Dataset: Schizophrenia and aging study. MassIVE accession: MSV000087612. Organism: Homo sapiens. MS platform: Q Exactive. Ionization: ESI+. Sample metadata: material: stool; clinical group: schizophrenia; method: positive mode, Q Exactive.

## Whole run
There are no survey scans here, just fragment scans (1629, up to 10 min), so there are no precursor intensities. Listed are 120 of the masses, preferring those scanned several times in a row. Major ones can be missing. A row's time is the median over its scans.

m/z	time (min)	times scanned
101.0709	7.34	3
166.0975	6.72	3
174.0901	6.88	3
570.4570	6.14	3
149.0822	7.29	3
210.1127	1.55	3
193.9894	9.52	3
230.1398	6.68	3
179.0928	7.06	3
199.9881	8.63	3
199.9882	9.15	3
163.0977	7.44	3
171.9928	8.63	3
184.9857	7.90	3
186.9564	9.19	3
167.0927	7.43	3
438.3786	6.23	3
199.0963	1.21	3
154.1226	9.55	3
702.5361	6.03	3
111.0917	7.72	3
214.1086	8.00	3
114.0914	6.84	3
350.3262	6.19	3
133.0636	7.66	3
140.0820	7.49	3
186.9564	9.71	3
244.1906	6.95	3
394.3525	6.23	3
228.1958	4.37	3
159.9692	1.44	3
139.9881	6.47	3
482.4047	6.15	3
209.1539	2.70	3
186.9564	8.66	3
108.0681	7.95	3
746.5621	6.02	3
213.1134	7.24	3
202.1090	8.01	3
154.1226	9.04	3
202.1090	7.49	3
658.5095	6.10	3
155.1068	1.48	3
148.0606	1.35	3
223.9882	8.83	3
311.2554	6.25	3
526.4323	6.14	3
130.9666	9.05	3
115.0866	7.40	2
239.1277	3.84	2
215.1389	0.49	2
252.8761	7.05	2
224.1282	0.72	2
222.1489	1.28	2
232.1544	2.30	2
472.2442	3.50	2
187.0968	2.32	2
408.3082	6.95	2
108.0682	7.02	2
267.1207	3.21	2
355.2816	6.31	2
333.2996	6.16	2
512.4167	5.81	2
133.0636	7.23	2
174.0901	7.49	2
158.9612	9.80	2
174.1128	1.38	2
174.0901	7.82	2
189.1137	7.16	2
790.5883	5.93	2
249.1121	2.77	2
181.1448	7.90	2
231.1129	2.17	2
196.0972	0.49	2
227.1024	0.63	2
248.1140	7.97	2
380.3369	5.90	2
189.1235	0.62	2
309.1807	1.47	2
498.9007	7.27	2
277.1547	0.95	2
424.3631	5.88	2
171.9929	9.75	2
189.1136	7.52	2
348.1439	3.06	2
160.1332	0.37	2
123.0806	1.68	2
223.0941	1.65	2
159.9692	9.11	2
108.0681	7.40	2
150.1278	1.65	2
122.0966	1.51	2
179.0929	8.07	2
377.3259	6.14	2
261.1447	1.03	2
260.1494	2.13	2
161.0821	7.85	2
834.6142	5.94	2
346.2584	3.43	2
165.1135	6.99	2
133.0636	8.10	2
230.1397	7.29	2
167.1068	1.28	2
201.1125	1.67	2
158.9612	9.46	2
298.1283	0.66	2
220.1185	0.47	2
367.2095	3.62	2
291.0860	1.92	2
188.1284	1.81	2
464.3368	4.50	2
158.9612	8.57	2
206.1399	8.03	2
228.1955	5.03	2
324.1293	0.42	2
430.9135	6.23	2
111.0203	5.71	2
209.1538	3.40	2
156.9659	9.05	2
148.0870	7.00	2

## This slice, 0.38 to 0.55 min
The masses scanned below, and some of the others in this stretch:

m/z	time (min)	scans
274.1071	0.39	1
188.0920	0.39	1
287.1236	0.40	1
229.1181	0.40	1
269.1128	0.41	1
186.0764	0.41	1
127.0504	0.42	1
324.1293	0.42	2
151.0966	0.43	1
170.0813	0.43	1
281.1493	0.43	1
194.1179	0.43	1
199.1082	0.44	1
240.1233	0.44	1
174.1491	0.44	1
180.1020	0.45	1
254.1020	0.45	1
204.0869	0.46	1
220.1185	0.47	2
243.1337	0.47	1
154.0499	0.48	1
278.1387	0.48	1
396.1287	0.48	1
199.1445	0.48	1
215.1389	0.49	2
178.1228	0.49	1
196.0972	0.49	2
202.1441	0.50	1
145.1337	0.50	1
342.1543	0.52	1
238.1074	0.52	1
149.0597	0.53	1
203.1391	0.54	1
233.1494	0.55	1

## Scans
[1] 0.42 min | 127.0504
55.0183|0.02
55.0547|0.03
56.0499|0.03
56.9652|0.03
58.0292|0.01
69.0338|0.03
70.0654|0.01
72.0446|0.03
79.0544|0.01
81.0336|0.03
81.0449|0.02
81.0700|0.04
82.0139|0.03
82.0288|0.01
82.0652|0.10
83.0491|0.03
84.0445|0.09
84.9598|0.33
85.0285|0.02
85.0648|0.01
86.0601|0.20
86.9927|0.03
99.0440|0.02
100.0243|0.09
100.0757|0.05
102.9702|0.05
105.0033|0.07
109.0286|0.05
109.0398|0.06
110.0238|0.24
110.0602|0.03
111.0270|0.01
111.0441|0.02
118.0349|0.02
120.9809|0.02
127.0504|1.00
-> Composition C5H7N2O2+; not identified further.

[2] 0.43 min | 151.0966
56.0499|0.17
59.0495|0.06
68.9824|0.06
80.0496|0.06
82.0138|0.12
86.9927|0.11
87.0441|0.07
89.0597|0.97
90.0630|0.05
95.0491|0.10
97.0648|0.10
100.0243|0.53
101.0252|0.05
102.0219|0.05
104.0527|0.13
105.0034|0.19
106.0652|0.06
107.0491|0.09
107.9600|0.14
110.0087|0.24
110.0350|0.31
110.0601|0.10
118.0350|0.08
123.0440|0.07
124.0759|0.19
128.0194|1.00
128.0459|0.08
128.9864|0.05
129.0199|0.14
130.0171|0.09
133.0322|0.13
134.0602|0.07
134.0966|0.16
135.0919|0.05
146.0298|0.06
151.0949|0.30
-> Composition C6H15O4+; not identified further.

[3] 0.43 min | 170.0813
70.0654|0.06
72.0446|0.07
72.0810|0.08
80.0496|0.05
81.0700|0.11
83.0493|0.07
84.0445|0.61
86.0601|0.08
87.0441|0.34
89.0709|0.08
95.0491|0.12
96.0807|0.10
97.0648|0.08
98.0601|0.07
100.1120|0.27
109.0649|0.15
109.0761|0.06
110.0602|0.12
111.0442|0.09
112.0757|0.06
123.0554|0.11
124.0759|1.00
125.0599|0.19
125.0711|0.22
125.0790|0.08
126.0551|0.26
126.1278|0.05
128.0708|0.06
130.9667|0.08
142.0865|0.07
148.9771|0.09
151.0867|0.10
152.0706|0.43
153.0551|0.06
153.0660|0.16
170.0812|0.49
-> Composition C8H12NO3+; not identified further.
Assigned peaks:
- 170.0812 precursor
- 153.0551 C8H9O3+ (loss of NH3)
- 152.0706 C8H10NO2+ (loss of H2O)
- 142.0865 C7H12NO2+ (loss of CO)
- 128.0708 C6H10NO2+ (loss of C2H2O)
- 126.0551 C6H8NO2+ (loss of C2H4O)
- 125.0599 C7H9O2+ (loss of CH3NO)
- 124.0759 C7H10NO+ (loss of CH2O2)
- 112.0757 C6H10NO+ (loss of C2H2O2)
- 111.0442 C6H7O2+ (loss of C2H5NO)
- 110.0602 C6H8NO+ (loss of C2H4O2)
- 109.0649 C7H9O+ (loss of CH3NO2)
- 98.0601 C5H8NO+ (loss of C3H4O2)
- 97.0648 C6H9O+ (loss of C2H3NO2)
- 96.0807 C6H10N+ (loss of C2H2O3)
- 95.0491 C6H7O+ (loss of C2H5NO2)
- 87.0441 C4H7O2+ (loss of C4H5NO)
- 86.0601 C4H8NO+ (loss of C4H4O2)
- 84.0445 C4H6NO+ (loss of C4H6O2)
- 83.0493 C5H7O+ (loss of C3H5NO2)
- 81.0700 C6H9+ (loss of C2H3NO3)
- 80.0496 C5H6N+ (loss of C3H6O3)
- 72.0810 C4H10N+ (loss of C4H2O3)
- 72.0446 C3H6NO+ (loss of C5H6O2)
- 70.0654 C4H8N+ (loss of C4H4O3)

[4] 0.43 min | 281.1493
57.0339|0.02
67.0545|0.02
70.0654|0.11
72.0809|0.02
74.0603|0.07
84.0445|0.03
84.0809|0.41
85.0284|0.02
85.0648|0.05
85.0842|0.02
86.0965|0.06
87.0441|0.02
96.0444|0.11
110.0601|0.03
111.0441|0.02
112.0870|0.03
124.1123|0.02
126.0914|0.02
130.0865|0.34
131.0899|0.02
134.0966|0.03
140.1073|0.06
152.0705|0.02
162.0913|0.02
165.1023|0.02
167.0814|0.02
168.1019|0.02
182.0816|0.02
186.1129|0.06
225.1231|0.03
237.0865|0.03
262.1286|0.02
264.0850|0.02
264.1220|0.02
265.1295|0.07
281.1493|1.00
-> Best ion formula, uncertain: C14H21N2O4+.
Assigned peaks:
- 281.1493 precursor
- 264.1220 C14H18NO4+ (loss of NH3)
- 237.0865 C11H13N2O4+ (loss of C3H8)
- 225.1231 C11H17N2O3+ (loss of C3H4O)
- 186.1129 C9H16NO3+ (loss of C5H5NO)
- 182.0816 C9H12NO3+ (loss of C5H9NO)
- 168.1019 C9H14NO2+ (loss of C5H7NO2)
- 167.0814 C8H11N2O2+ (loss of C6H10O2)
- 165.1023 C9H13N2O+ (loss of C5H8O3)
- 162.0913 C10H12NO+ (loss of C4H9NO3)
- 152.0705 C8H10NO2+ (loss of C6H11NO2)
- 140.1073 C8H14NO+ (loss of C6H7NO3)
- 134.0966 C9H12N+ (loss of C5H9NO4)
- 130.0865 C6H12NO2+ (loss of C8H9NO2)
- 126.0914 C7H12NO+ (loss of C7H9NO3)
- 124.1123 C8H14N+ (loss of C6H7NO4)
- 111.0441 C6H7O2+ (loss of C8H14N2O2)
- 110.0601 C6H8NO+ (loss of C8H13NO3)
- 96.0444 C5H6NO+ (loss of C9H15NO3)
- 87.0441 C4H7O2+ (loss of C10H14N2O2)
- 86.0965 C5H12N+ (loss of C9H9NO4)
- 85.0648 C5H9O+ (loss of C9H12N2O3)
- 85.0284 C4H5O2+ (loss of C10H16N2O2)
- 84.0809 C5H10N+ (loss of C9H11NO4)
- 84.0445 C4H6NO+ (loss of C10H15NO3)
- 74.0603 C3H8NO+
- 72.0809 C4H10N+
- 70.0654 C4H8N+
- 67.0545 C5H7+
- 57.0339 C3H5O+

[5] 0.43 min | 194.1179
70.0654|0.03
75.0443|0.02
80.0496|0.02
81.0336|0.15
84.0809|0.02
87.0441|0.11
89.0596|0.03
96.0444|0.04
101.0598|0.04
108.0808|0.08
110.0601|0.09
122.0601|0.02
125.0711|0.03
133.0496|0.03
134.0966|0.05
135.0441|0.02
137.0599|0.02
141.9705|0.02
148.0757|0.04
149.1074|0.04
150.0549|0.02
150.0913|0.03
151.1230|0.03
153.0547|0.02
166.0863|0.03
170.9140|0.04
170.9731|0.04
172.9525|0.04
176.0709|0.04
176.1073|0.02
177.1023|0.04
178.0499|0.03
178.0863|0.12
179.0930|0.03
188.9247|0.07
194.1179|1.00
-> Best ion formula, uncertain: C11H16NO2+.
Assigned peaks:
- 194.1179 precursor
- 178.0863 C10H12NO2+ (loss of CH4)
- 176.1073 C11H14NO+ (loss of H2O)
- 166.0863 C9H12NO2+ (loss of C2H4)
- 150.0913 C9H12NO+ (loss of C2H4O)
- 150.0549 C8H8NO2+ (loss of C3H8)
- 148.0757 C9H10NO+ (loss of C2H6O)
- 137.0599 C8H9O2+ (loss of C3H7N)
- 135.0441 C8H7O2+ (loss of C3H9N)
- 134.0966 C9H12N+ (loss of C2H4O2)
- 122.0601 C7H8NO+ (loss of C4H8O)
- 110.0601 C6H8NO+ (loss of C5H8O)
- 108.0808 C7H10N+ (loss of C4H6O2)
- 101.0598 C5H9O2+ (loss of C6H7N)
- 96.0444 C5H6NO+ (loss of C6H10O)
- 87.0441 C4H7O2+ (loss of C7H9N)
- 84.0809 C5H10N+ (loss of C6H6O2)
- 81.0336 C5H5O+ (loss of C6H11NO)
- 80.0496 C5H6N+ (loss of C6H10O2)
- 75.0443 C3H7O2+ (loss of C8H9N)
- 70.0654 C4H8N+ (loss of C7H8O2)

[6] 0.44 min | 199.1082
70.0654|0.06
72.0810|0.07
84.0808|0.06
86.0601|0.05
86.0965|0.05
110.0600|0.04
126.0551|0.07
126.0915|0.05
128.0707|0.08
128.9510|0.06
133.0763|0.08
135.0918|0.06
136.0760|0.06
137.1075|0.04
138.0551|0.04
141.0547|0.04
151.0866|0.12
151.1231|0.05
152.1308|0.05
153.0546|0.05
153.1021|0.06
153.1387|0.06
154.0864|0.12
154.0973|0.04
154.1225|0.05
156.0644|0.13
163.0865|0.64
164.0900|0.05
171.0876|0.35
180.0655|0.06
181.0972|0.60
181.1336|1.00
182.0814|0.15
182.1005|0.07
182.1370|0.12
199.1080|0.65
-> Likely formula C9H14N2O3 ([M+H]+, ion C9H15N2O3+).
Assigned peaks:
- 199.1080 precursor
- 182.0814 C9H12NO3+ (loss of NH3)
- 181.0972 C9H13N2O2+ (loss of H2O)
- 163.0865 C9H11N2O+ (loss of 2 H2O)
- 154.0864 C8H12NO2+ (loss of CH3NO)
- 153.1021 C8H13N2O+ (loss of CH2O2)
- 153.0546 C8H9O3+ (loss of CH6N2)
- 151.0866 C8H11N2O+ (loss of CH4O2)
- 141.0547 C7H9O3+ (loss of C2H6N2)
- 138.0551 C7H8NO2+ (loss of C2H7NO)
- 137.1075 C8H13N2+ (loss of CH2O3)
- 136.0760 C8H10NO+ (loss of CH5NO2)
- 135.0918 C8H11N2+ (loss of CH2O2 + H2O)
- 133.0763 C8H9N2+
- 128.0707 C6H10NO2+ (loss of C3H5NO)
- 126.0915 C7H12NO+ (loss of C2H3NO2)
- 126.0551 C6H8NO2+ (loss of C3H7NO)
- 110.0600 C6H8NO+ (loss of C3H7NO2)
- 86.0965 C5H12N+ (loss of C4H3NO3)
- 86.0601 C4H8NO+ (loss of C5H7NO2)
- 84.0808 C5H10N+ (loss of C4H5NO3)
- 72.0810 C4H10N+ (loss of C5H5NO3)
- 70.0654 C4H8N+ (loss of C5H7NO3)
Ranked candidates for C9H14N2O3 [M+H]+:
- 2-Methyl-3-(2',3',4'-trihydroxybutyl)pyrazine, Cc1nccnc1CC(O)C(O)CO 33%
- 4-(6-methylpyrazin-2-yl)butane-1,2,3-triol, Cc1cncc(CC(O)C(O)CO)n1 4%
- something else 63%

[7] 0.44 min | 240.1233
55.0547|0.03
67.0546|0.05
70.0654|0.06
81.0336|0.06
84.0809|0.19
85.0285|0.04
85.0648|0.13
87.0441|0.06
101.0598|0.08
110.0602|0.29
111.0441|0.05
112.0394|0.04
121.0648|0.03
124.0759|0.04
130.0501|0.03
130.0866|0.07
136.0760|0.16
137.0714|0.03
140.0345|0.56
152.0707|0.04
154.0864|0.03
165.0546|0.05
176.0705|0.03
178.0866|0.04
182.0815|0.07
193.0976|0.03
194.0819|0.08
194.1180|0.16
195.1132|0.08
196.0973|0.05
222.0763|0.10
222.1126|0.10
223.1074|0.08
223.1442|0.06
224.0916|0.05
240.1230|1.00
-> Likely formula C12H17NO4 ([M+H]+, ion C12H18NO4+).
Assigned peaks:
- 240.1230 precursor
- 224.0916 C11H14NO4+ (loss of CH4)
- 222.1126 C12H16NO3+ (loss of H2O)
- 196.0973 C10H14NO3+ (loss of C2H4O)
- 194.1180 C11H16NO2+ (loss of CH2O2)
- 194.0819 C10H12NO3+ (loss of C2H6O)
- 182.0815 C9H12NO3+ (loss of C3H6O)
- 178.0866 C10H12NO2+ (loss of C2H6O2)
- 176.0705 C10H10NO2+
- 165.0546 C9H9O3+ (loss of C3H9NO)
- 154.0864 C8H12NO2+ (loss of C4H6O2)
- 152.0707 C8H10NO2+ (loss of C4H8O2)
- 140.0345 C6H6NO3+ (loss of C6H12O)
- 136.0760 C8H10NO+ (loss of C4H8O3)
- 130.0866 C6H12NO2+ (loss of C6H6O2)
- 130.0501 C5H8NO3+ (loss of C7H10O)
- 124.0759 C7H10NO+ (loss of C5H8O3)
- 121.0648 C8H9O+ (loss of C4H9NO3)
- 112.0394 C5H6NO2+ (loss of C7H12O2)
- 111.0441 C6H7O2+ (loss of C6H11NO2)
- 110.0602 C6H8NO+ (loss of C6H10O3)
- 101.0598 C5H9O2+ (loss of C7H9NO2)
- 87.0441 C4H7O2+ (loss of C8H11NO2)
- 85.0648 C5H9O+ (loss of C7H9NO3)
- 85.0285 C4H5O2+ (loss of C8H13NO2)
- 84.0809 C5H10N+ (loss of C7H8O4)
- 81.0336 C5H5O+ (loss of C7H13NO3)
- 70.0654 C4H8N+ (loss of C8H10O4)
- 67.0546 C5H7+ (loss of C7H11NO4)
- 55.0547 C4H7+ (loss of C8H11NO4)
Ranked candidates for C12H17NO4 [M+H]+:
- CC(CO)NC(Cc1ccc(O)cc1)C(=O)O 20%
- something else 80%

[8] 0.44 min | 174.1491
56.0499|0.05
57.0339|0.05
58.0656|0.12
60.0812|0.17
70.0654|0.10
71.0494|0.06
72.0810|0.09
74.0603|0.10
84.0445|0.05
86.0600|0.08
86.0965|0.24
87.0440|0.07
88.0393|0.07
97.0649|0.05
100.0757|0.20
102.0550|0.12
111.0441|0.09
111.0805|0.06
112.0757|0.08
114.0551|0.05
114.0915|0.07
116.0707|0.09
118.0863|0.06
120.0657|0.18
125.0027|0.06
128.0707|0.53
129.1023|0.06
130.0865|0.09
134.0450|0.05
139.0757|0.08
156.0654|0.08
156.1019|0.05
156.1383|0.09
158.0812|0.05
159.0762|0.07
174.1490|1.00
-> Best ion formula, uncertain: C9H20NO2+.
Assigned peaks:
- 174.1490 precursor
- 156.1383 C9H18NO+ (loss of H2O)
- 130.0865 C6H12NO2+ (loss of C3H8)
- 118.0863 C5H12NO2+ (loss of C4H8)
- 116.0707 C5H10NO2+ (loss of C4H10)
- 114.0915 C6H12NO+ (loss of C3H8O)
- 112.0757 C6H10NO+
- 111.0805 C7H11O+
- 102.0550 C4H8NO2+ (loss of C5H12)
- 100.0757 C5H10NO+ (loss of C4H10O)
- 97.0649 C6H9O+
- 88.0393 C3H6NO2+ (loss of C6H14)
- 87.0440 C4H7O2+ (loss of C5H13N)
- 86.0965 C5H12N+ (loss of C4H8O2)
- 86.0600 C4H8NO+ (loss of C5H12O)
- 84.0445 C4H6NO+
- 74.0603 C3H8NO+ (loss of C6H12O)
- 72.0810 C4H10N+ (loss of C5H10O2)
- 71.0494 C4H7O+ (loss of C5H13NO)
- 70.0654 C4H8N+ (loss of C5H12O2)
- 60.0812 C3H10N+ (loss of C6H10O2)
- 58.0656 C3H8N+ (loss of C6H12O2)
- 57.0339 C3H5O+ (loss of C6H15NO)
- 56.0499 C3H6N+ (loss of C6H14O2)

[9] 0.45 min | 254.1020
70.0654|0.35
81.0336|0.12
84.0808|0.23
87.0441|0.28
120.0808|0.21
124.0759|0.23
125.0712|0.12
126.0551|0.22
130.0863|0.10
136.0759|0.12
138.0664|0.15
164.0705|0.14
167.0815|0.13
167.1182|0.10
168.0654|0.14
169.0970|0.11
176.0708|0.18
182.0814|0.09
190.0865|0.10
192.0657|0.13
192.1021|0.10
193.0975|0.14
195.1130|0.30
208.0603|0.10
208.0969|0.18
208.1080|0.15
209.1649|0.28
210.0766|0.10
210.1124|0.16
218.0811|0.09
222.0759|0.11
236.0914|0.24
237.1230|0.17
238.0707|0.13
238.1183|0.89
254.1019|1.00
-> Likely formula C12H15NO5 ([M+H]+, ion C12H16NO5+).
Assigned peaks:
- 254.1019 precursor
- 238.0707 C11H12NO5+ (loss of CH4)
- 236.0914 C12H14NO4+ (loss of H2O)
- 222.0759 C11H12NO4+ (loss of CH4O)
- 218.0811 C12H12NO3+ (loss of 2 H2O)
- 210.1124 C11H16NO3+ (loss of CO2)
- 210.0766 C10H12NO4+ (loss of C2H4O)
- 208.0969 C11H14NO3+ (loss of CH2O2)
- 208.0603 C10H10NO4+ (loss of C2H6O)
- 192.1021 C11H14NO2+ (loss of CH2O3)
- 192.0657 C10H10NO3+ (loss of C2H6O2)
- 190.0865 C11H12NO2+ (loss of CH2O2 + H2O)
- 182.0814 C9H12NO3+ (loss of C3H4O2)
- 176.0708 C10H10NO2+ (loss of C2H6O3)
- 168.0654 C8H10NO3+ (loss of C4H6O2)
- 164.0705 C9H10NO2+ (loss of C3H6O3)
- 136.0759 C8H10NO+ (loss of C4H6O4)
- 130.0863 C6H12NO2+ (loss of C6H4O3)
- 126.0551 C6H8NO2+ (loss of C6H8O3)
- 124.0759 C7H10NO+ (loss of C5H6O4)
- 120.0808 C8H10N+ (loss of C4H6O5)
- 87.0441 C4H7O2+ (loss of C8H9NO3)
- 84.0808 C5H10N+ (loss of C7H6O5)
- 81.0336 C5H5O+ (loss of C7H11NO4)
- 70.0654 C4H8N+ (loss of C8H8O5)

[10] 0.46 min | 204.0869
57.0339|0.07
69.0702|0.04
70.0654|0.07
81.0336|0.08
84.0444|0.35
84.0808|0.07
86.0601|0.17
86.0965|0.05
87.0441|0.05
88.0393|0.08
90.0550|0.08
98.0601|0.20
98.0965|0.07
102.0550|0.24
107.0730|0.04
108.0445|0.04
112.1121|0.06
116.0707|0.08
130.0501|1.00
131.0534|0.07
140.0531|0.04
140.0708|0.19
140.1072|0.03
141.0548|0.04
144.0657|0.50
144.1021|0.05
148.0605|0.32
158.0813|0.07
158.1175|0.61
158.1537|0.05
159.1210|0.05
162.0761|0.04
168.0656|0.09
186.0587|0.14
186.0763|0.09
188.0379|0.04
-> Tentatively 2-(propanoylamino)pentanedioic acid, CCC(=O)NC(CCC(=O)O)C(=O)O or a related isomer (C8H13NO5, [M+H]+). Likely class: Carboxylic acids and derivatives.
Assigned peaks:
- 186.0763 C8H12NO4+ (loss of H2O)
- 168.0656 C8H10NO3+ (loss of 2 H2O)
- 162.0761 C6H12NO4+ (loss of C2H2O)
- 158.0813 C7H12NO3+ (loss of CH2O2)
- 148.0605 C5H10NO4+ (loss of C3H4O)
- 144.0657 C6H10NO3+ (loss of C2H4O2)
- 140.0708 C7H10NO2+ (loss of CH2O2 + H2O)
- 130.0501 C5H8NO3+ (loss of C3H6O2)
- 116.0707 C5H10NO2+ (loss of C3H4O3)
- 108.0445 C6H6NO+
- 102.0550 C4H8NO2+ (loss of C4H6O3)
- 98.0965 C6H12N+ (loss of C2H2O5)
- 98.0601 C5H8NO+ (loss of C3H6O4)
- 90.0550 C3H8NO2+ (loss of C5H6O3)
- 88.0393 C3H6NO2+ (loss of C5H8O3)
- 87.0441 C4H7O2+ (loss of C4H7NO3)
- 86.0965 C5H12N+ (loss of C3H2O5)
- 86.0601 C4H8NO+ (loss of C4H6O4)
- 84.0808 C5H10N+ (loss of C3H4O5)
- 84.0444 C4H6NO+ (loss of C4H8O4)
- 81.0336 C5H5O+ (loss of C3H9NO4)
- 70.0654 C4H8N+ (loss of C4H6O5)
- 69.0702 C5H9+ (loss of C3H5NO5)
- 57.0339 C3H5O+ (loss of C5H9NO4)
Ranked candidates for C8H13NO5 [M+H]+:
- 2-(propanoylamino)pentanedioic acid, CCC(=O)NC(CCC(=O)O)C(=O)O 42%
- something else 58%

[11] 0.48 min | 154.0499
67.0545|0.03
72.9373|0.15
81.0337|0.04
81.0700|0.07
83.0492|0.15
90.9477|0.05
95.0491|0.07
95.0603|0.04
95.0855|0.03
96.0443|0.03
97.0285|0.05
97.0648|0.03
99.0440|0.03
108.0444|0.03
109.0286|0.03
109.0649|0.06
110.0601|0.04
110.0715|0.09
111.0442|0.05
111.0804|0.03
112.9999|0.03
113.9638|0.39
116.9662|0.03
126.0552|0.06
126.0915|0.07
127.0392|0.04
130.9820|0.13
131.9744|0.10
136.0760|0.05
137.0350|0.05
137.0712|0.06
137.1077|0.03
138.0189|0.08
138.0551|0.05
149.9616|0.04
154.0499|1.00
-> Likely formula C7H7NO3 ([M+H]+, ion C7H8NO3+).

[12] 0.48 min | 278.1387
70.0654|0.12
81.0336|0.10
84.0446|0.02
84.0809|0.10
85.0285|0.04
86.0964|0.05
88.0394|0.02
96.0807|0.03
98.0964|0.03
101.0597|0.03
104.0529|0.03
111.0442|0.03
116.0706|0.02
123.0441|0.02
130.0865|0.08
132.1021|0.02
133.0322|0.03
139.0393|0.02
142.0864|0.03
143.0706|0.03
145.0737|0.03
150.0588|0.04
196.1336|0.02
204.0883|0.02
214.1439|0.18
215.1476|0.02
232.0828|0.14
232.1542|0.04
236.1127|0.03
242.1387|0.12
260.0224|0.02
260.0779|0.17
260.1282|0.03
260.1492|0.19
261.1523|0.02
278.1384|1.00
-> Best ion formula, uncertain: C15H20NO4+. This scan alone may not settle the call.

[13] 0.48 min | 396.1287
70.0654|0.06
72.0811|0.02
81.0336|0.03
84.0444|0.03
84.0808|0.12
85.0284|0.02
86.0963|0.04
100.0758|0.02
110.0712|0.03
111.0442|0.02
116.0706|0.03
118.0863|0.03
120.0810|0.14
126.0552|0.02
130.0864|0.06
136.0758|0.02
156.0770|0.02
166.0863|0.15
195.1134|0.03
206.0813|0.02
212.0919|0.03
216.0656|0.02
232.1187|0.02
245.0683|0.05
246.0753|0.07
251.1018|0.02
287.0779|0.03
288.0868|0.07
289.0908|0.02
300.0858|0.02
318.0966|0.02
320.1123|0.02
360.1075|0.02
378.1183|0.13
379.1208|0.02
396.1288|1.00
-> Best ion formula, uncertain: C18H22NO9+.
Assigned peaks:
- 396.1288 precursor
- 378.1183 C18H20NO8+ (loss of H2O)
- 360.1075 C18H18NO7+ (loss of 2 H2O)
- 320.1123 C16H18NO6+ (loss of C2H4O3)
- 318.0966 C16H16NO6+ (loss of C2H6O3)
- 300.0858 C16H14NO5+
- 288.0868 C15H14NO5+ (loss of C3H8O4)
- 287.0779 C15H13NO5+•
- 246.0753 C13H12NO4+ (loss of C5H10O5)
- 245.0683 C13H11NO4+•
- 232.1187 C10H18NO5+ (loss of C8H4O4)
- 216.0656 C12H10NO3+ (loss of C6H12O6)
- 212.0919 C10H14NO4+ (loss of C8H8O5)
- 206.0813 C11H12NO3+ (loss of C7H10O6)
- 166.0863 C9H12NO2+
- 136.0758 C8H10NO+
- 130.0864 C6H12NO2+
- 126.0552 C6H8NO2+
- 120.0810 C8H10N+
- 118.0863 C5H12NO2+
- 116.0706 C5H10NO2+
- 111.0442 C6H7O2+
- 100.0758 C5H10NO+
- 86.0963 C5H12N+
- 85.0284 C4H5O2+
- 84.0808 C5H10N+
- 84.0444 C4H6NO+
- 81.0336 C5H5O+
- 72.0811 C4H10N+
- 70.0654 C4H8N+

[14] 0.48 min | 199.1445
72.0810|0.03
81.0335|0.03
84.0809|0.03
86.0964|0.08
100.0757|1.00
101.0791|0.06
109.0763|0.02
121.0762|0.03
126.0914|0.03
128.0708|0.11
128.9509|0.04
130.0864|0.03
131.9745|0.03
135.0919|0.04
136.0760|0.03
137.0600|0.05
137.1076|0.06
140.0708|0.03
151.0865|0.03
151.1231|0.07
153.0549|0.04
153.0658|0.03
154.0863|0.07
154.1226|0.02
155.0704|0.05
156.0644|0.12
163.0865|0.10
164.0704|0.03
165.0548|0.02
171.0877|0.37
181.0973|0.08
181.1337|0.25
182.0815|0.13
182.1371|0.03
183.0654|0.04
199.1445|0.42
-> Composition C10H19N2O2+; not identified further.
Assigned peaks:
- 199.1445 precursor
- 181.1337 C10H17N2O+ (loss of H2O)
- 154.0863 C8H12NO2+ (loss of C2H7N)
- 151.1231 C9H15N2+ (loss of CH4O2)
- 137.1076 C8H13N2+ (loss of C2H6O2)
- 128.0708 C6H10NO2+ (loss of C4H9N)
- 100.0757 C5H10NO+ (loss of C5H9NO)
- 86.0964 C5H12N+ (loss of C5H7NO2)

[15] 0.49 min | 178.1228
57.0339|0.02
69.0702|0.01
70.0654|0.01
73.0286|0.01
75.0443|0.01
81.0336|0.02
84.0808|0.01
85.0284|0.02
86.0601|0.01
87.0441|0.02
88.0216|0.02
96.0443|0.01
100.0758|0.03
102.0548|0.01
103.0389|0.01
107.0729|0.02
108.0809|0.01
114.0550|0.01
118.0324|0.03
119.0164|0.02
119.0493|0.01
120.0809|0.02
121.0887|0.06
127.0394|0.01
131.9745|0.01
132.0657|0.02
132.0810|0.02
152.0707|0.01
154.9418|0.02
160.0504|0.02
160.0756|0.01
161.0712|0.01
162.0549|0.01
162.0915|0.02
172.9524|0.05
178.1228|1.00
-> Likely formula C11H15NO ([M+H]+, ion C11H16NO+).

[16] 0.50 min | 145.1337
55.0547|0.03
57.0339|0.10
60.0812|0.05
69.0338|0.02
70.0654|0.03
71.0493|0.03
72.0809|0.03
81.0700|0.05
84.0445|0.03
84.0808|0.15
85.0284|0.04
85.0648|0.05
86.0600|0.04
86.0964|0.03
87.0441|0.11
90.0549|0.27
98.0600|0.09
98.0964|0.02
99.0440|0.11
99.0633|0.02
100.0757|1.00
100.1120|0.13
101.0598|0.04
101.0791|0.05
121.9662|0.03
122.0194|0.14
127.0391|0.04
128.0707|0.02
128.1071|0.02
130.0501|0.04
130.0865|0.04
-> Likely formula C7H16N2O ([M+H]+, ion C7H17N2O+).
Assigned peaks:
- 100.1120 C6H14N+ (loss of CH3NO)
- 100.0757 C5H10NO+ (loss of C2H7N)
- 85.0648 C5H9O+ (loss of C2H8N2)
- 84.0808 C5H10N+ (loss of C2H7NO)
- 81.0700 C6H9+
- 60.0812 C3H10N+ (loss of C4H7NO)
- 57.0339 C3H5O+ (loss of C4H12N2)

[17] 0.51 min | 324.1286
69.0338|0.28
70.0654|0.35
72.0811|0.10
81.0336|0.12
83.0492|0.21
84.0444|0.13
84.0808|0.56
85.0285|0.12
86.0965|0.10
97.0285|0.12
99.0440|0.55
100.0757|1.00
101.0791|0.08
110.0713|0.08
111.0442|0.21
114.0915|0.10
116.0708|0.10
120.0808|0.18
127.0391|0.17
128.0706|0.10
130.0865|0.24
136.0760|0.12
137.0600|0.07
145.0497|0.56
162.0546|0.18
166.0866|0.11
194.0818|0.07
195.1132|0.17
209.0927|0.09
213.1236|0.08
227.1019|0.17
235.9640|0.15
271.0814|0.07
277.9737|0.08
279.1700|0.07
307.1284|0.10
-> Best ion formula, uncertain: C12H22NO9+. This scan alone may not settle the call.
Assigned peaks:
- 271.0814 C12H15O7+ (loss of 2 H2O + NH3)
- 194.0818 C10H12NO3+
- 166.0866 C9H12NO2+
- 162.0546 C9H8NO2+
- 145.0497 C6H9O4+ (loss of C6H13NO5)
- 137.0600 C8H9O2+
- 127.0391 C6H7O3+ (loss of C6H15NO6)
- 111.0442 C6H7O2+
- 99.0440 C5H7O2+
- 97.0285 C5H5O2+
- 85.0285 C4H5O2+
- 83.0492 C5H7O+
- 81.0336 C5H5O+
- 69.0338 C4H5O+

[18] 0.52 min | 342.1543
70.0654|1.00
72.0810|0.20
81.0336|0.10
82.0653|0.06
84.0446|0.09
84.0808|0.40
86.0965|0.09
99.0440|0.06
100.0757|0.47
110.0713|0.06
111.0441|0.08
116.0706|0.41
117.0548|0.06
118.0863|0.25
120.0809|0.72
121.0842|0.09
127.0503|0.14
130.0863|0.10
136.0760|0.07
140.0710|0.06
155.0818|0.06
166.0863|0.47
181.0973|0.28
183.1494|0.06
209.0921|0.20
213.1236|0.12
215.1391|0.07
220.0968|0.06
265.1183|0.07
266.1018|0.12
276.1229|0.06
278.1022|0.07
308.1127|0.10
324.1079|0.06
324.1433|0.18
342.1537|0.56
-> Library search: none. Ranked ion formulas (unconfirmed): C16H24NO7+ 0.87. Assuming C16H24NO7+: fragments: 324.1433 C16H22NO6+, 308.1127 C15H18NO6+, 278.1022 C14H16NO5+, 276.1229 C15H18NO4+, 266.1018 C13H16NO5+, 220.0968 C12H14NO3+, 166.0863 C9H12NO2+, 140.0710 C7H10NO2+, 136.0760 C8H10NO+, 130.0863 C6H12NO2+, 120.0809 C8H10N+, 118.0863 C5H12NO2+, 117.0548 C5H9O3+, 116.0706 C5H10NO2+, 111.0441 C6H7O2+, 100.0757 C5H10NO+, 99.0440 C5H7O2+, 86.0965 C5H12N+, 84.0808 C5H10N+, 84.0446 C4H6NO+, 82.0653 C5H8N+, 81.0336 C5H5O+, 72.0810 C4H10N+, 70.0654 C4H8N+. Neutral losses: H2O to 324.1433.

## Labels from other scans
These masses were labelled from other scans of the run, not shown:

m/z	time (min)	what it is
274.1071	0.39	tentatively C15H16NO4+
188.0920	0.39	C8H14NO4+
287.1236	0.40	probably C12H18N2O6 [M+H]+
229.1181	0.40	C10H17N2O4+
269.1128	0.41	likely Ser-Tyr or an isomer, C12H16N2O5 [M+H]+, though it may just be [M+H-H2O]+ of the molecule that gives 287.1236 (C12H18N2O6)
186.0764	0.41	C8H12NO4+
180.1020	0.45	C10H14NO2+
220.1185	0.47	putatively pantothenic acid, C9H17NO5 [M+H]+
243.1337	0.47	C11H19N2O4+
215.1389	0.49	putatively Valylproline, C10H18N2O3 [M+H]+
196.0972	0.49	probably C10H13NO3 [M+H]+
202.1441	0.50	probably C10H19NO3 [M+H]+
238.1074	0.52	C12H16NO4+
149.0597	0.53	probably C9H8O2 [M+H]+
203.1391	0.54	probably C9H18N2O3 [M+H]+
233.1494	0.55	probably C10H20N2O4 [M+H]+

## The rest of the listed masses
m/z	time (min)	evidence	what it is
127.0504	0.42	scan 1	probably C5H7N2O2+
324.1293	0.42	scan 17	tentatively C12H22NO9+
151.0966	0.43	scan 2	probably C6H15O4+
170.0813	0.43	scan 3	C8H12NO3+
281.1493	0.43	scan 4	tentatively C14H21N2O4+
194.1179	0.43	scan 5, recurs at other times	tentatively C11H16NO2+ (perhaps background, or a peak's tail)
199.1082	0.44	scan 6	probably C9H14N2O3 [M+H]+
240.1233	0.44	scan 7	probably C12H17NO4 [M+H]+
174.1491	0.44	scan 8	tentatively C9H20NO2+
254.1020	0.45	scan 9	probably C12H15NO5 [M+H]+
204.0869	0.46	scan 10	tentatively 2-(propanoylamino)pentanedioic acid or an isomer, C8H13NO5 [M+H]+
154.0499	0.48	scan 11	probably C7H7NO3 [M+H]+
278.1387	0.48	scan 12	tentatively C15H20NO4+
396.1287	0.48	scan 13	tentatively C18H22NO9+
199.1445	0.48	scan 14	C10H19N2O2+
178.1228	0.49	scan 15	probably C11H15NO [M+H]+
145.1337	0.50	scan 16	probably C7H16N2O [M+H]+
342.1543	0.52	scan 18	unlabelled